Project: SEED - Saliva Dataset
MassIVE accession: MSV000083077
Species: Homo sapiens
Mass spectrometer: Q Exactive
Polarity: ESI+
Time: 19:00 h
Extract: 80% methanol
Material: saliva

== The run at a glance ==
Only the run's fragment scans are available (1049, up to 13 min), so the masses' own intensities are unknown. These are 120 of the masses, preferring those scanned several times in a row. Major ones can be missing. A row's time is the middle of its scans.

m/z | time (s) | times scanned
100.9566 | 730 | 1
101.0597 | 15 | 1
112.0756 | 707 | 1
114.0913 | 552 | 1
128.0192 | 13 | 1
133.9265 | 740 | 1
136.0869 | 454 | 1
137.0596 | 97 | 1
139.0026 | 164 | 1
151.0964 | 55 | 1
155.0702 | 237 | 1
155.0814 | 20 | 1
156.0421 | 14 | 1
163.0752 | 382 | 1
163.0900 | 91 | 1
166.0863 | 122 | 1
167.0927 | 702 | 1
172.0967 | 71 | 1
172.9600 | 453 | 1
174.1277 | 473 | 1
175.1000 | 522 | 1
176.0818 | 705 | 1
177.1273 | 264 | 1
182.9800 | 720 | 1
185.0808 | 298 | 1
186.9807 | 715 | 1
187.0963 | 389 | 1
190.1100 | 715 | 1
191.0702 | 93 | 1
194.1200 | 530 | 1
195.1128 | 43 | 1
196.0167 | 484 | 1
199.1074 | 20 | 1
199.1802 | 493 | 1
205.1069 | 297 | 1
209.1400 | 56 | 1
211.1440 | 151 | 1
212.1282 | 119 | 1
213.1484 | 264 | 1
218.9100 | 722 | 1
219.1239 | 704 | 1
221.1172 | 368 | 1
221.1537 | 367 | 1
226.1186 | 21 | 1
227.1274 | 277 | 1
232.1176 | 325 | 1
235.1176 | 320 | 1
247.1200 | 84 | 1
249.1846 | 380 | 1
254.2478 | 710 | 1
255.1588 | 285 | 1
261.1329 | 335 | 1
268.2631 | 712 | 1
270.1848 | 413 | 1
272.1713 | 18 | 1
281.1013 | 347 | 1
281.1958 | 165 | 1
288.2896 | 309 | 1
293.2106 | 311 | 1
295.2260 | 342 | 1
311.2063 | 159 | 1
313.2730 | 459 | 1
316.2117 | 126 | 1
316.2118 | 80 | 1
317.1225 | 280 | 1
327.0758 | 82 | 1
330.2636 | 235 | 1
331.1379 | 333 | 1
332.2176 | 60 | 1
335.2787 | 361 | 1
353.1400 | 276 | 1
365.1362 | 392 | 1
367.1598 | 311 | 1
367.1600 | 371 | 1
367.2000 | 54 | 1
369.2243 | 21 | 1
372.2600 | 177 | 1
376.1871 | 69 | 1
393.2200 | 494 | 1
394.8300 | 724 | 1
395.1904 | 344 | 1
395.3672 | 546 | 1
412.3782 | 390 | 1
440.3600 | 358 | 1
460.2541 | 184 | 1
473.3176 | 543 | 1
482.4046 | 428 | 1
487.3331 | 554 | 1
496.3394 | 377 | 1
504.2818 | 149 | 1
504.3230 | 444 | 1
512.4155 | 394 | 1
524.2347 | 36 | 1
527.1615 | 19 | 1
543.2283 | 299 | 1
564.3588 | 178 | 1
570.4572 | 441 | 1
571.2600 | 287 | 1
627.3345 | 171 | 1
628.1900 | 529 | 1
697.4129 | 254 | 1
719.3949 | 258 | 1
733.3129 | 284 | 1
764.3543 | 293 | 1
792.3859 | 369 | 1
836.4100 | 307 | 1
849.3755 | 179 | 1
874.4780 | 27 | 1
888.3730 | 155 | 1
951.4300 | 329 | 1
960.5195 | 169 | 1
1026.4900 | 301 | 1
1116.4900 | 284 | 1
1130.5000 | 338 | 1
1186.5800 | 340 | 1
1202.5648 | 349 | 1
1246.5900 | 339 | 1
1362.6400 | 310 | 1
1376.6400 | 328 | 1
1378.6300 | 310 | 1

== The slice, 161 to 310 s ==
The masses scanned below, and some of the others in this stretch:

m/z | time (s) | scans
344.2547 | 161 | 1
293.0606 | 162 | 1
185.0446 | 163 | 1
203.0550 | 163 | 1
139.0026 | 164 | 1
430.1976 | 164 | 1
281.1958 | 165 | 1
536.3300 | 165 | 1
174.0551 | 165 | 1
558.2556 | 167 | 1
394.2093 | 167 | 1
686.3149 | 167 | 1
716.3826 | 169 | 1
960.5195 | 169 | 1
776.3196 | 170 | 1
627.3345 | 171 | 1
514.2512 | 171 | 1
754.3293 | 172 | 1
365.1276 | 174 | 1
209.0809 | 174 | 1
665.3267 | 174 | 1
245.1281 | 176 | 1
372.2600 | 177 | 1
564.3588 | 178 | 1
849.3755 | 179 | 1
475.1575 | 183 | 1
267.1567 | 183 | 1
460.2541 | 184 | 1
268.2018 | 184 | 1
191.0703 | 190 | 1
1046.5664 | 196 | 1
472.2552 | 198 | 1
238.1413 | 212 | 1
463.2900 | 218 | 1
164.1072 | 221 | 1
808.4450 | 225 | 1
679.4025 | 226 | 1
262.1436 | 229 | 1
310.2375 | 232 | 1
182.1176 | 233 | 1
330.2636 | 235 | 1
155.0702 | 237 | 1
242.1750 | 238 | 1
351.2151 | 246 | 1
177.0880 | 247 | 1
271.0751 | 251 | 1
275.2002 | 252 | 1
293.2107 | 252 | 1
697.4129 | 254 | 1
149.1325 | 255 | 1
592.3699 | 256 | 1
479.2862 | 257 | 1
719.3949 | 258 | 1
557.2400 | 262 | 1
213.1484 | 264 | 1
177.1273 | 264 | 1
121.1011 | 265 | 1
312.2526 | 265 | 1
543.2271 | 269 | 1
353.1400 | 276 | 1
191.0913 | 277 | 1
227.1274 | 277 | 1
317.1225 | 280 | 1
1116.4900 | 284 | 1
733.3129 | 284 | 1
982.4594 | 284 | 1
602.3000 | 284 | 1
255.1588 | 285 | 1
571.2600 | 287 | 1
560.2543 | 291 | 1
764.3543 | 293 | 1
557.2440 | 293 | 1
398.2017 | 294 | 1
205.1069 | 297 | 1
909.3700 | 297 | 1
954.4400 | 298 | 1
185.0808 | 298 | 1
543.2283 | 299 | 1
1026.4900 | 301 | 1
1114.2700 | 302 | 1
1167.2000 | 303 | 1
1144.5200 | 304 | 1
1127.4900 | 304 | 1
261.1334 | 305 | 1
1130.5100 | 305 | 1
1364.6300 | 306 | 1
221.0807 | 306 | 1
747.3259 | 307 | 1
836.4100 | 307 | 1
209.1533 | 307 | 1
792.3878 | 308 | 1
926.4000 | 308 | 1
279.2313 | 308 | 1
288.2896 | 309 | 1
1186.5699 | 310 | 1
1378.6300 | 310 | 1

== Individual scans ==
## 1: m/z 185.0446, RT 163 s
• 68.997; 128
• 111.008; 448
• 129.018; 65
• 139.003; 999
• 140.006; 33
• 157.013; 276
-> Assigned product ions: 157.013 C6H5O5+, 111.008 C5H3O3+. The ion is C8H9O5+. (p = 1.00).
Ranked candidates: 3-ethoxycarbonylpent-2-enedioic acid, CCOC(=O)C(=CC(=O)O)CC(=O)O as [M+H-H2O]+ (25%); ethyl 2-(2,5-dioxofuran-3-yl)acetate, CCOC(=O)CC1=CC(=O)OC1=O as [M+H]+ (18%); Ethyl aconitate, CCOC(=O)C=C(CC(=O)O)C(=O)O as [M+H-H2O]+ (13%); ethyl (2E)-2-(4-hydroxy-5-oxofuran-2-ylidene)acetate, CCOC(=O)C=C1C=C(O)C(=O)O1 as [M+H]+ (4%); none of these (40%)

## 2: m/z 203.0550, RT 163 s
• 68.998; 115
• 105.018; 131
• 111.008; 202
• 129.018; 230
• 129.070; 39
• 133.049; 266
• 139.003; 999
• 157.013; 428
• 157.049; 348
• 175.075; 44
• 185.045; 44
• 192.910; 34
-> Assigned ions: 157.049 C7H9O4+, 157.013 C6H5O5+. The ion is C8H11O6+. (p = 1.00)

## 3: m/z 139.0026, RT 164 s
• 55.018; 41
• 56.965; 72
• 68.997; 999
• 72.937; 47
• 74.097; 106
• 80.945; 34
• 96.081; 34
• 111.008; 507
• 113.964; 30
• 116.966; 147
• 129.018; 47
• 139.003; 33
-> The ion is C6H3O4+. Possibly formed in the source. (p = 0.92)

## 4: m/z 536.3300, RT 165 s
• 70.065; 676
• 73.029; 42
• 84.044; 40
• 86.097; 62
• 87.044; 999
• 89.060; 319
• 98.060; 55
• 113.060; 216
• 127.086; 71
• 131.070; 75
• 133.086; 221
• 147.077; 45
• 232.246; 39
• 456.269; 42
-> Fragment formulas: 133.086 C6H13O3+, 113.060 C6H9O2+, 89.060 C4H9O2+, 87.044 C4H7O2+. Best ion formula, uncertain: C22H50NO13+. (p = 0.84)

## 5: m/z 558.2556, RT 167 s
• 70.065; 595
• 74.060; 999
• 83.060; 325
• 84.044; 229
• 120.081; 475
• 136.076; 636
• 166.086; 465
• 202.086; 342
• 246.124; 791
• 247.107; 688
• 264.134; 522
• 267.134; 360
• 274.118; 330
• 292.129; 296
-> Fragments: 246.124 C13H16N3O2+, 74.060 C3H8NO+. Likely formula C27H35N5O8 ([M+H]+, ion C27H36N5O8+). (p = 1.00). Class: Polypeptides.
Ranked candidates for C27H35N5O8 [M+H]+: CC(O)C(NC(=O)C(Cc1ccc(O)cc1)NC(=O)C(N)CCC(N)=O)C(=O)NC(Cc1ccccc1)C(=O)O (in silico) (21%); none of these (79%)

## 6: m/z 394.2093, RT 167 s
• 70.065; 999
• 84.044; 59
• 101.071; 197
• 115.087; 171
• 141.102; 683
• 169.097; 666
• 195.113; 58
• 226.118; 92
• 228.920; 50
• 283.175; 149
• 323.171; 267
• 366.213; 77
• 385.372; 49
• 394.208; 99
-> Assigned ions: 323.171 C15H23N4O4+, 169.097 C8H13N2O2+, 141.102 C7H13N2O+, 70.065 C4H8N+. Likely formula C18H27N5O5 ([M+H]+, ion C18H28N5O5+). (p = 0.99) Class: Carboxylic acids and derivatives.

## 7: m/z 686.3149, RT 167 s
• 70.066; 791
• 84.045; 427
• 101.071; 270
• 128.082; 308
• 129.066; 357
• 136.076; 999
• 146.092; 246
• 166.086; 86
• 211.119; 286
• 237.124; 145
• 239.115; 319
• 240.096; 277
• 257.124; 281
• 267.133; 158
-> Assigned ions: 239.115 C10H15N4O3+, 136.076 C8H10NO+, 129.066 C5H9N2O2+, 128.082 C5H10N3O+, 84.045 C4H6NO+, 70.066 C4H8N+. Likely formula C32H43N7O10 ([M+H]+, ion C32H44N7O10+). (p = 0.99). Class: Polypeptides.
Ranked candidates for C32H43N7O10 [M+H]+: CC(O)C(NC(=O)C(Cc1ccc(O)cc1)NC(=O)C(CCC(N)=O)NC(=O)C(N)CCC(N)=O)C(=O)NC(Cc1ccccc1)C(=O)O (in silico) (21%); none of these (79%)

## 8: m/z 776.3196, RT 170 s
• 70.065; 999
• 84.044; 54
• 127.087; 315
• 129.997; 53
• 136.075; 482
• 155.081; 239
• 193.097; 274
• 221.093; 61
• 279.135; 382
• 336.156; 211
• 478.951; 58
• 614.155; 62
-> Small ions: 155.081 C7H11N2O2+, 127.087 C6H11N2O+, 84.044 C4H6NO+, 70.065 C4H8N+. Commonly read as 70.065 (proline immonium), though other structures fit.

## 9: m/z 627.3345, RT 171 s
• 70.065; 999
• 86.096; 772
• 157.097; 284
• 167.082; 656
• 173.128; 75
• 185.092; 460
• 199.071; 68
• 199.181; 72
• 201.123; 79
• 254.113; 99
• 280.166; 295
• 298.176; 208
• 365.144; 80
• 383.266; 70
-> Assigned product ions: 185.092 C8H13N2O3+, 167.082 C8H11N2O2+, 86.096 C5H12N+, 70.065 C4H8N+. The ion is C28H47N6O10+. (p = 0.97) Class: Carboxylic acids and derivatives.

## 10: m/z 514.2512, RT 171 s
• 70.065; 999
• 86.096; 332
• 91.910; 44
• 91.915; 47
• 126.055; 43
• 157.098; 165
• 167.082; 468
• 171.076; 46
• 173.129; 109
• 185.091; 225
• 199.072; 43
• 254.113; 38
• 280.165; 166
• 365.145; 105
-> Assigned ions: 167.082 C8H11N2O2+, 86.096 C5H12N+, 70.065 C4H8N+. Likely formula C22H35N5O9 ([M+H]+, ion C22H36N5O9+). (p = 0.98) Class: Carboxylic acids and derivatives.

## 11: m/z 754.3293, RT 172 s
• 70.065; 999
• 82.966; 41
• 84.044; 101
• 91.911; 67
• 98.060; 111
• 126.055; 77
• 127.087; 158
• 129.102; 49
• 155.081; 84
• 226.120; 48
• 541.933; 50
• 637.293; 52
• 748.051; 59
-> Small ions: 155.081 C7H11N2O2+, 127.087 C6H11N2O+, 98.060 C5H8NO+, 84.044 C4H6NO+, 70.065 C4H8N+. Commonly read as 70.065 (proline immonium), though other structures fit.

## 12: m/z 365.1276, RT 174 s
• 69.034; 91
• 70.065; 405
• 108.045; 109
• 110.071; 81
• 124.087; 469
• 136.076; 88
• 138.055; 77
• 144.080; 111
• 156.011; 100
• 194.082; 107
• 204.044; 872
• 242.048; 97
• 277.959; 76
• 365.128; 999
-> Fragment formulas: 144.080 C10H10N+, 124.087 C6H10N3+, 70.065 C4H8N+. Likely formula C16H20N4O4S ([M+H]+, ion C16H21N4O4S+). (p = 0.98) Class: Benzene and substituted derivatives.

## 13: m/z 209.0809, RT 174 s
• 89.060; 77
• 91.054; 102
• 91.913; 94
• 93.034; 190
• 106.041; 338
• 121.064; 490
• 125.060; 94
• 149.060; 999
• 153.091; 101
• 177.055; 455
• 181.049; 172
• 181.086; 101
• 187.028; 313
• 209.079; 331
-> Fragments: 149.060 C9H9O2+, 121.064 C8H9O+. The ion is C11H13O4+. (p = 1.00)

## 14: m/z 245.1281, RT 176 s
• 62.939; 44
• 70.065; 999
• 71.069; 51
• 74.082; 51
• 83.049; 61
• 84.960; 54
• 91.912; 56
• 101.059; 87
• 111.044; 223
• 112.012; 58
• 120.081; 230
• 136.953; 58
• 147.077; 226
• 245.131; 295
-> Fragment formulas: 120.081 C8H10N+, 111.044 C6H7O2+, 101.059 C5H9O2+, 70.065 C4H8N+. [M+H]+ of C14H16N2O2; a weak lead is cyclo(L-Phe-D-Pro), O=C1NC(Cc2ccccc2)C(=O)N2CCCC12 or something close to it. (p = 0.55). Class: Carboxylic acids and derivatives.
Ranked candidates for C14H16N2O2 [M+H]+: cyclo(L-Phe-D-Pro), O=C1NC(Cc2ccccc2)C(=O)N2CCCC12 (33%); none of these (67%)

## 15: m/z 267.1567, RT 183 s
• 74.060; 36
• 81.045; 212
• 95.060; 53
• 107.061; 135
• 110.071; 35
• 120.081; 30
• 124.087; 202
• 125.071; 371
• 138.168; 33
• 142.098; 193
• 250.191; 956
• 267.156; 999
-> Best ion formula, uncertain: C13H24NaO4+. This ion alone may not settle the call. Some main peaks are unassigned, so the spectrum may be mixed.

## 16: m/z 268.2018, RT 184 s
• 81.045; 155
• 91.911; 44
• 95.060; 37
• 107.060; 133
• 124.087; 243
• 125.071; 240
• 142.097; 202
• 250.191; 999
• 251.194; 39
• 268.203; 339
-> Losses from the precursor: H2O to 250.191. Fragments: 250.191 C14H24N3O+, 142.097 C6H12N3O+, 125.071 C6H9N2O+, 124.087 C6H10N3+. [M+H]+ of C14H25N3O2; best candidate, uncertain: CCCCCCCC(=O)NC(CO)Cc1cnc[nH]1. (p = 0.63). Class: Fatty Acyls.
Ranked candidates for C14H25N3O2 [M+H]+: CCCCCCCC(=O)NC(CO)Cc1cnc[nH]1 (63%); none of these (37%)

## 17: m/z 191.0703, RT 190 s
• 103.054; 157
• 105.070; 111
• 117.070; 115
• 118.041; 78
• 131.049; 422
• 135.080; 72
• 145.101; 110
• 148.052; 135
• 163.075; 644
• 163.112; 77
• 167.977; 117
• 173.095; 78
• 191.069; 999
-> Assigned ions: 163.075 C10H11O2+, 131.049 C9H7O+, 103.054 C8H7+. The ion is C11H11O3+. (p = 1.00)

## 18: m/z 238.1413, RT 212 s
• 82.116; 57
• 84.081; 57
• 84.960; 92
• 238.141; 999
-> Best ion formula, uncertain: C11H21NNaO3+. This scan alone may not settle the call.

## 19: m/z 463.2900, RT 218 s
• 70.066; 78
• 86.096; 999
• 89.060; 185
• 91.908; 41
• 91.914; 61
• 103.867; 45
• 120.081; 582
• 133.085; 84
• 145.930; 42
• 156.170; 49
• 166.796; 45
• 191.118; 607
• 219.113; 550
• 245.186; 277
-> Peaks explained: 219.113 C12H15N2O2+, 191.118 C11H15N2O+, 120.081 C8H10N+, 86.096 C5H12N+. The ion is C24H39N4O5+. (p = 1.00) Class: Polypeptides.

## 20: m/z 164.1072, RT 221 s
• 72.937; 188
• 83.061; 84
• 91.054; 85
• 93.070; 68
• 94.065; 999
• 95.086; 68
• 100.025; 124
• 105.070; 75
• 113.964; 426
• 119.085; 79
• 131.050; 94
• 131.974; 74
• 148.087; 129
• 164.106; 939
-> Peaks explained: 94.065 C6H8N+, 91.054 C7H7+. Likely formula C10H13NO ([M+H]+, ion C10H14NO+). (p = 0.95)

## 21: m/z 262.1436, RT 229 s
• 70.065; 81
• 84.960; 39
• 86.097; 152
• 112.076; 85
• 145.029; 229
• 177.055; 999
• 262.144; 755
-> The ion is C15H20NO3+. (p = 1.00) Class: Cinnamic acids and derivatives.

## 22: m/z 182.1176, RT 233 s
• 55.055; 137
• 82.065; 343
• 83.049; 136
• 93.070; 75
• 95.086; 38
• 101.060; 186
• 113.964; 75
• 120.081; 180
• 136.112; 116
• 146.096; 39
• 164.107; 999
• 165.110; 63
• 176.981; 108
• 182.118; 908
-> Peaks explained: 164.107 C10H14NO+, 82.065 C5H8N+. Likely formula C10H15NO2 ([M+H]+, ion C10H16NO2+). (p = 0.98).
Ranked candidates for C10H15NO2 [M+H]+: Cc1cccn1CCCCC(=O)O (in silico) (6%); 5-(3-methyl-1H-pyrrol-2-yl)pentanoic acid, Cc1cc[nH]c1CCCCC(=O)O (5%); 5-(3-methylpyrrol-1-yl)pentanoic acid, Cc1ccn(CCCCC(=O)O)c1 (5%); none of these (84%)

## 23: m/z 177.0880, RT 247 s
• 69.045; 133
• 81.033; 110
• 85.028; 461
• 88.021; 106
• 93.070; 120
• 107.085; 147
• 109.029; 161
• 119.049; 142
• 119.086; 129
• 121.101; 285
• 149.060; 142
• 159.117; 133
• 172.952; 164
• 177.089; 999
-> Best ion formula, uncertain: C7H9N6+. This spectrum alone may not be enough to confirm it.

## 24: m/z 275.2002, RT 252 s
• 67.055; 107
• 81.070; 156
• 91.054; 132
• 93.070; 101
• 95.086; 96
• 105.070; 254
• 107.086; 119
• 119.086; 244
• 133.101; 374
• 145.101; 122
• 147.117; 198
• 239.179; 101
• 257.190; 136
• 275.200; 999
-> The ion is C18H27O2+. (p = 1.00) Class: Fatty Acyls.

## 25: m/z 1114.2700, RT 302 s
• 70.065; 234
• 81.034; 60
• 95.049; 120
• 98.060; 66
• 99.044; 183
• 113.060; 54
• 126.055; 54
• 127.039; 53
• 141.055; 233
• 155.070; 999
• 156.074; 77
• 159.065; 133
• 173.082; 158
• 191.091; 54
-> Small ions: 159.065 C7H11O4+, 155.070 C8H11O3+, 141.055 C7H9O3+, 99.044 C5H7O2+, 70.065 C4H8N+. Commonly read as 70.065 (proline immonium), though other structures fit.

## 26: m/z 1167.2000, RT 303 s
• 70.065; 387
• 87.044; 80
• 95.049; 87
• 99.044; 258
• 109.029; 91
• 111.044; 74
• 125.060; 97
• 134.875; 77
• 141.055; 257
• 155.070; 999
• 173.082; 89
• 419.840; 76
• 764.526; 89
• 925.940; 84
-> Small ions: 155.070 C8H11O3+, 141.055 C7H9O3+, 125.060 C7H9O2+, 99.044 C5H7O2+, 70.065 C4H8N+. Commonly read as 70.065 (proline immonium), though other structures fit.

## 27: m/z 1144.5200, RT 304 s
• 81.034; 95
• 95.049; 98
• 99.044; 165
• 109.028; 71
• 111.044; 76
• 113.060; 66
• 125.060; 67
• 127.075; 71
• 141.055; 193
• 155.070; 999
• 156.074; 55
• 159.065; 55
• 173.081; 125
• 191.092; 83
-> Small ions: 173.081 C8H13O4+, 155.070 C8H11O3+, 141.055 C7H9O3+, 99.044 C5H7O2+, 95.049 C6H7O+.

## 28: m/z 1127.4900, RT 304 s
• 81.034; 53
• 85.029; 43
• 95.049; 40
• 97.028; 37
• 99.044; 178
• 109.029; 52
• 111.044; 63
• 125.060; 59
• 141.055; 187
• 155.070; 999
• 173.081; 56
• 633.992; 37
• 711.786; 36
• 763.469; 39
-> Fragment formulas: 173.081 C8H13O4+, 155.070 C8H11O3+, 141.055 C7H9O3+, 125.060 C7H9O2+, 111.044 C6H7O2+, 99.044 C5H7O2+. [M+H]+ of C54H78O25; a weak lead is Demethyl chromomycin A4, COC(C(=O)C(O)C(C)O)C1Cc2cc3cc(OC4CC(OC5CC(O)C(OC)C(C)O5)C(OC(C)=O)C(C)O4)c(C)c(O)c3c(O)c2C(=O)C1OC1CC(OC2CC(OC3CC(C)(O)C(O)C(C)O3)C(O)C(C)O2)C(O)CO1 or something close to it. (p = 0.51)

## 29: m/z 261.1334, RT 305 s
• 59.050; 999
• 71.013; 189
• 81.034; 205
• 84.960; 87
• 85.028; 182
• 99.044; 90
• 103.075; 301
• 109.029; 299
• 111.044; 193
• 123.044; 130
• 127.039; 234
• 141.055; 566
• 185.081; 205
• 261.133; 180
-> Assigned ions: 185.081 C9H13O4+, 141.055 C7H9O3+, 127.039 C6H7O3+, 109.029 C6H5O2+, 103.075 C5H11O2+, 59.050 C3H7O+. Best ion formula, uncertain: C12H21O6+. (p = 0.72)

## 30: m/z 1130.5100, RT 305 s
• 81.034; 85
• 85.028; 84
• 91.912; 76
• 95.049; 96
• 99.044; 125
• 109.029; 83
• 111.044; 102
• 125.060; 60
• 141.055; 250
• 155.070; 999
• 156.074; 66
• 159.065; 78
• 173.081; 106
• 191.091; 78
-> Best ion formula, uncertain: C46H84NO30+. This ion alone may not settle the call. (p = 0.87)

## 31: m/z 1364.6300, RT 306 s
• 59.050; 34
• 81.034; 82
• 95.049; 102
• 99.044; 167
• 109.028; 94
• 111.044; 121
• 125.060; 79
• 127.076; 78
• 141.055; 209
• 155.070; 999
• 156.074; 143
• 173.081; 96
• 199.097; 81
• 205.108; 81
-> Small ions: 155.070 C8H11O3+, 141.055 C7H9O3+, 111.044 C6H7O2+, 99.044 C5H7O2+, 95.049 C6H7O+.

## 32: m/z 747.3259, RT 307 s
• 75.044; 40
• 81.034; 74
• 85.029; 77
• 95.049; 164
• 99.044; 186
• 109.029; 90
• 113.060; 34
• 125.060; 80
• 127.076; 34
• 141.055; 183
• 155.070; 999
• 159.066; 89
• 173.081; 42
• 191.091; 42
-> Small ions: 155.070 C8H11O3+, 141.055 C7H9O3+, 109.029 C6H5O2+, 99.044 C5H7O2+, 95.049 C6H7O+.

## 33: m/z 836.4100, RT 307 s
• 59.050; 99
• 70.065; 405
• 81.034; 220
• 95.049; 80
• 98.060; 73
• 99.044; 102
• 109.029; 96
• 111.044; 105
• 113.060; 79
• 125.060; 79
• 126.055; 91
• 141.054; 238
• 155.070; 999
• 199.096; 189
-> Small ions: 155.070 C8H11O3+, 141.054 C7H9O3+, 111.044 C6H7O2+, 81.034 C5H5O+, 70.065 C4H8N+. Commonly read as 70.065 (proline immonium), though other structures fit.

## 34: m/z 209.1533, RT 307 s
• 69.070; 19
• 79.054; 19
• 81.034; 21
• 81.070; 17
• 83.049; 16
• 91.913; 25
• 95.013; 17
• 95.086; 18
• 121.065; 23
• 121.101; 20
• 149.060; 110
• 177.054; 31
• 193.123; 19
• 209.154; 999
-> Fragment formulas: 121.101 C9H13+, 121.065 C8H9O+, 81.034 C5H5O+. Likely formula C13H20O2 ([M+H]+, ion C13H21O2+). (p = 0.74).
Ranked candidates for C13H20O2 [M+H]+: CC(=O)C=CC12OC1(C)CCCC2(C)C (32%); 1-(2,3-dihydrofuran-5-yl)-4-propan-2-ylcyclohex-2-en-1-ol, CC(C)C1C=CC(O)(C2=CCCO2)CC1 (9%); 1-(2,3-dihydrofuran-5-yl)-4-propylcyclohex-2-en-1-ol, CCCC1C=CC(O)(C2=CCCO2)CC1 (7%); none of these (52%)

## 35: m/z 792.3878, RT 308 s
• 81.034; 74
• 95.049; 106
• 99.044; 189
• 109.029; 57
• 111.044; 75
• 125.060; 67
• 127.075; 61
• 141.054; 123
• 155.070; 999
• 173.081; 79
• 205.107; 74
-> Small ions: 173.081 C8H13O4+, 155.070 C8H11O3+, 141.054 C7H9O3+, 99.044 C5H7O2+, 95.049 C6H7O+.

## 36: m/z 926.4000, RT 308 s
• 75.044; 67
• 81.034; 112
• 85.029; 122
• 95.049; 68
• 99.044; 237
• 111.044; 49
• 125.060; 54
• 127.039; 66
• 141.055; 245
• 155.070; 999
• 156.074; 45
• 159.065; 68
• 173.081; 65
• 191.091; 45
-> Small ions: 155.070 C8H11O3+, 141.055 C7H9O3+, 99.044 C5H7O2+, 85.029 C4H5O2+, 81.034 C5H5O+.

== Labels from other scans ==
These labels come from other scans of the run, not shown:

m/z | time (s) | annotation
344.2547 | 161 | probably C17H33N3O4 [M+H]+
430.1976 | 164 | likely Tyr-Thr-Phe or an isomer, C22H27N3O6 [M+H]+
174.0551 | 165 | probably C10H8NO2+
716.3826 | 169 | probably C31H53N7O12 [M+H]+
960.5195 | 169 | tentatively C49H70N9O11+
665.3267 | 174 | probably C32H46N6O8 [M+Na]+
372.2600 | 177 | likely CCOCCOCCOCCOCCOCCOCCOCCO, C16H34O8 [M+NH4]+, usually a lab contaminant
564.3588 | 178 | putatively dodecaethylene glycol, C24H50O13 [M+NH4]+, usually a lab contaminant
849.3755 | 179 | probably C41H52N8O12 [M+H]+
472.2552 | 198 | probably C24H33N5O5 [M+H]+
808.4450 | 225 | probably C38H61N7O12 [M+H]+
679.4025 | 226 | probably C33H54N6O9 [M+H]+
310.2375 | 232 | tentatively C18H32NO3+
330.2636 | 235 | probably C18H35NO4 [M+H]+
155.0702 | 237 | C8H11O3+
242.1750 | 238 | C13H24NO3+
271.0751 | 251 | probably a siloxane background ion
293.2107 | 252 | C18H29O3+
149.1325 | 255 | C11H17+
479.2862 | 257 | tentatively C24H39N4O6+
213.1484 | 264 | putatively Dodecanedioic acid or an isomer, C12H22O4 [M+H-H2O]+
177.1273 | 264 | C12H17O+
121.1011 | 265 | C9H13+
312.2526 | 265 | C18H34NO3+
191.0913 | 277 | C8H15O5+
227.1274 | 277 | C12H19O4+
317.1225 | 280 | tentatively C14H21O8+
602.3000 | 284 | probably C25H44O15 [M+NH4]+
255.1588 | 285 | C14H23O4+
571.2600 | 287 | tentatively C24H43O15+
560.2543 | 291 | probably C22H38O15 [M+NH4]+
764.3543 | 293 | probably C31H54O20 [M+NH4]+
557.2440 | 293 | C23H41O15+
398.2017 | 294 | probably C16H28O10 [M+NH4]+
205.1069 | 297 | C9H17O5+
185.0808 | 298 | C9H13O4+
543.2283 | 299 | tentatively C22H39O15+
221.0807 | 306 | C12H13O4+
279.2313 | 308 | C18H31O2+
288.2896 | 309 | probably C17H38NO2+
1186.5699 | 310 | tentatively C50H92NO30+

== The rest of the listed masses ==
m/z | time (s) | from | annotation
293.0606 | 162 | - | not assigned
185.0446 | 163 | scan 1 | C8H9O5+
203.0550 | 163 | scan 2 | C8H11O6+
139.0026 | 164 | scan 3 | probably C6H3O4+
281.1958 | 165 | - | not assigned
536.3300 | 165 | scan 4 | tentatively C22H50NO13+
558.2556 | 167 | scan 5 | probably C27H35N5O8 [M+H]+
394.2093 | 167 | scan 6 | probably C18H27N5O5 [M+H]+
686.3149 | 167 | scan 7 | probably C32H43N7O10 [M+H]+
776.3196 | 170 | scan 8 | not assigned
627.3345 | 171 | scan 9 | C28H47N6O10+
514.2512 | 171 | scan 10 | probably C22H35N5O9 [M+H]+
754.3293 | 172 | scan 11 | not assigned
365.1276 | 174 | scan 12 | probably C16H20N4O4S [M+H]+
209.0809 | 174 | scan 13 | C11H13O4+
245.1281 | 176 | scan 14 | tentatively cyclo(L-Phe-D-Pro) or an isomer, C14H16N2O2 [M+H]+
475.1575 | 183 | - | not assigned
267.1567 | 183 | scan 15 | tentatively C13H24NaO4+ (the spectrum may be mixed)
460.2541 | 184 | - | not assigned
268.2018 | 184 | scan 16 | tentatively CCCCCCCC(=O)NC(CO)Cc1cnc[nH]1, C14H25N3O2 [M+H]+
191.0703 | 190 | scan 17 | C11H11O3+
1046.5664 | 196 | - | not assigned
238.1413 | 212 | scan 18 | tentatively C11H21NNaO3+
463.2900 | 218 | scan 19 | C24H39N4O5+
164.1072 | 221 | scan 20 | probably C10H13NO [M+H]+
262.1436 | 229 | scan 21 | C15H20NO3+
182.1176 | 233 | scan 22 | probably C10H15NO2 [M+H]+
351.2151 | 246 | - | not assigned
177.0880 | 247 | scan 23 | tentatively C7H9N6+
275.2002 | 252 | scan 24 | C18H27O2+
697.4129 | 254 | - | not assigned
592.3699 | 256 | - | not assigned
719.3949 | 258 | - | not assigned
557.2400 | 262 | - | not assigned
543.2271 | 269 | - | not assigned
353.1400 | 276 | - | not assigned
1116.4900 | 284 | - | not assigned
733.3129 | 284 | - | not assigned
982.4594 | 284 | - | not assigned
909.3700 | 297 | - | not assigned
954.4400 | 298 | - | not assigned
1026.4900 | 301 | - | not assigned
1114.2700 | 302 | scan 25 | not assigned
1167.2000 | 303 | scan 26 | not assigned
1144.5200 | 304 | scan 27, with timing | probably [M+NH4]+ of the molecule that gives 1127.4900 (tentatively Demethyl chromomycin A4 or an isomer)
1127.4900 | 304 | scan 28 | tentatively Demethyl chromomycin A4 or an isomer, C54H78O25 [M+H]+
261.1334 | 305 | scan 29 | tentatively C12H21O6+
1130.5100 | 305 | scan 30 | tentatively C46H84NO30+
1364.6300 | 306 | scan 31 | not assigned
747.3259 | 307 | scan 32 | not assigned
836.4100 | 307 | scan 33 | not assigned
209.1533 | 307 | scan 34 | probably C13H20O2 [M+H]+
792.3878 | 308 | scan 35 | not assigned
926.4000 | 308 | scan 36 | not assigned
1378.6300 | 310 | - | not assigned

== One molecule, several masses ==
- At 304 s, 2 masses probably come from one molecule, tentatively Demethyl chromomycin A4 or an isomer (C54H78O25): 1127.4900 [M+H]+ and 1144.5200 [M+NH4]+.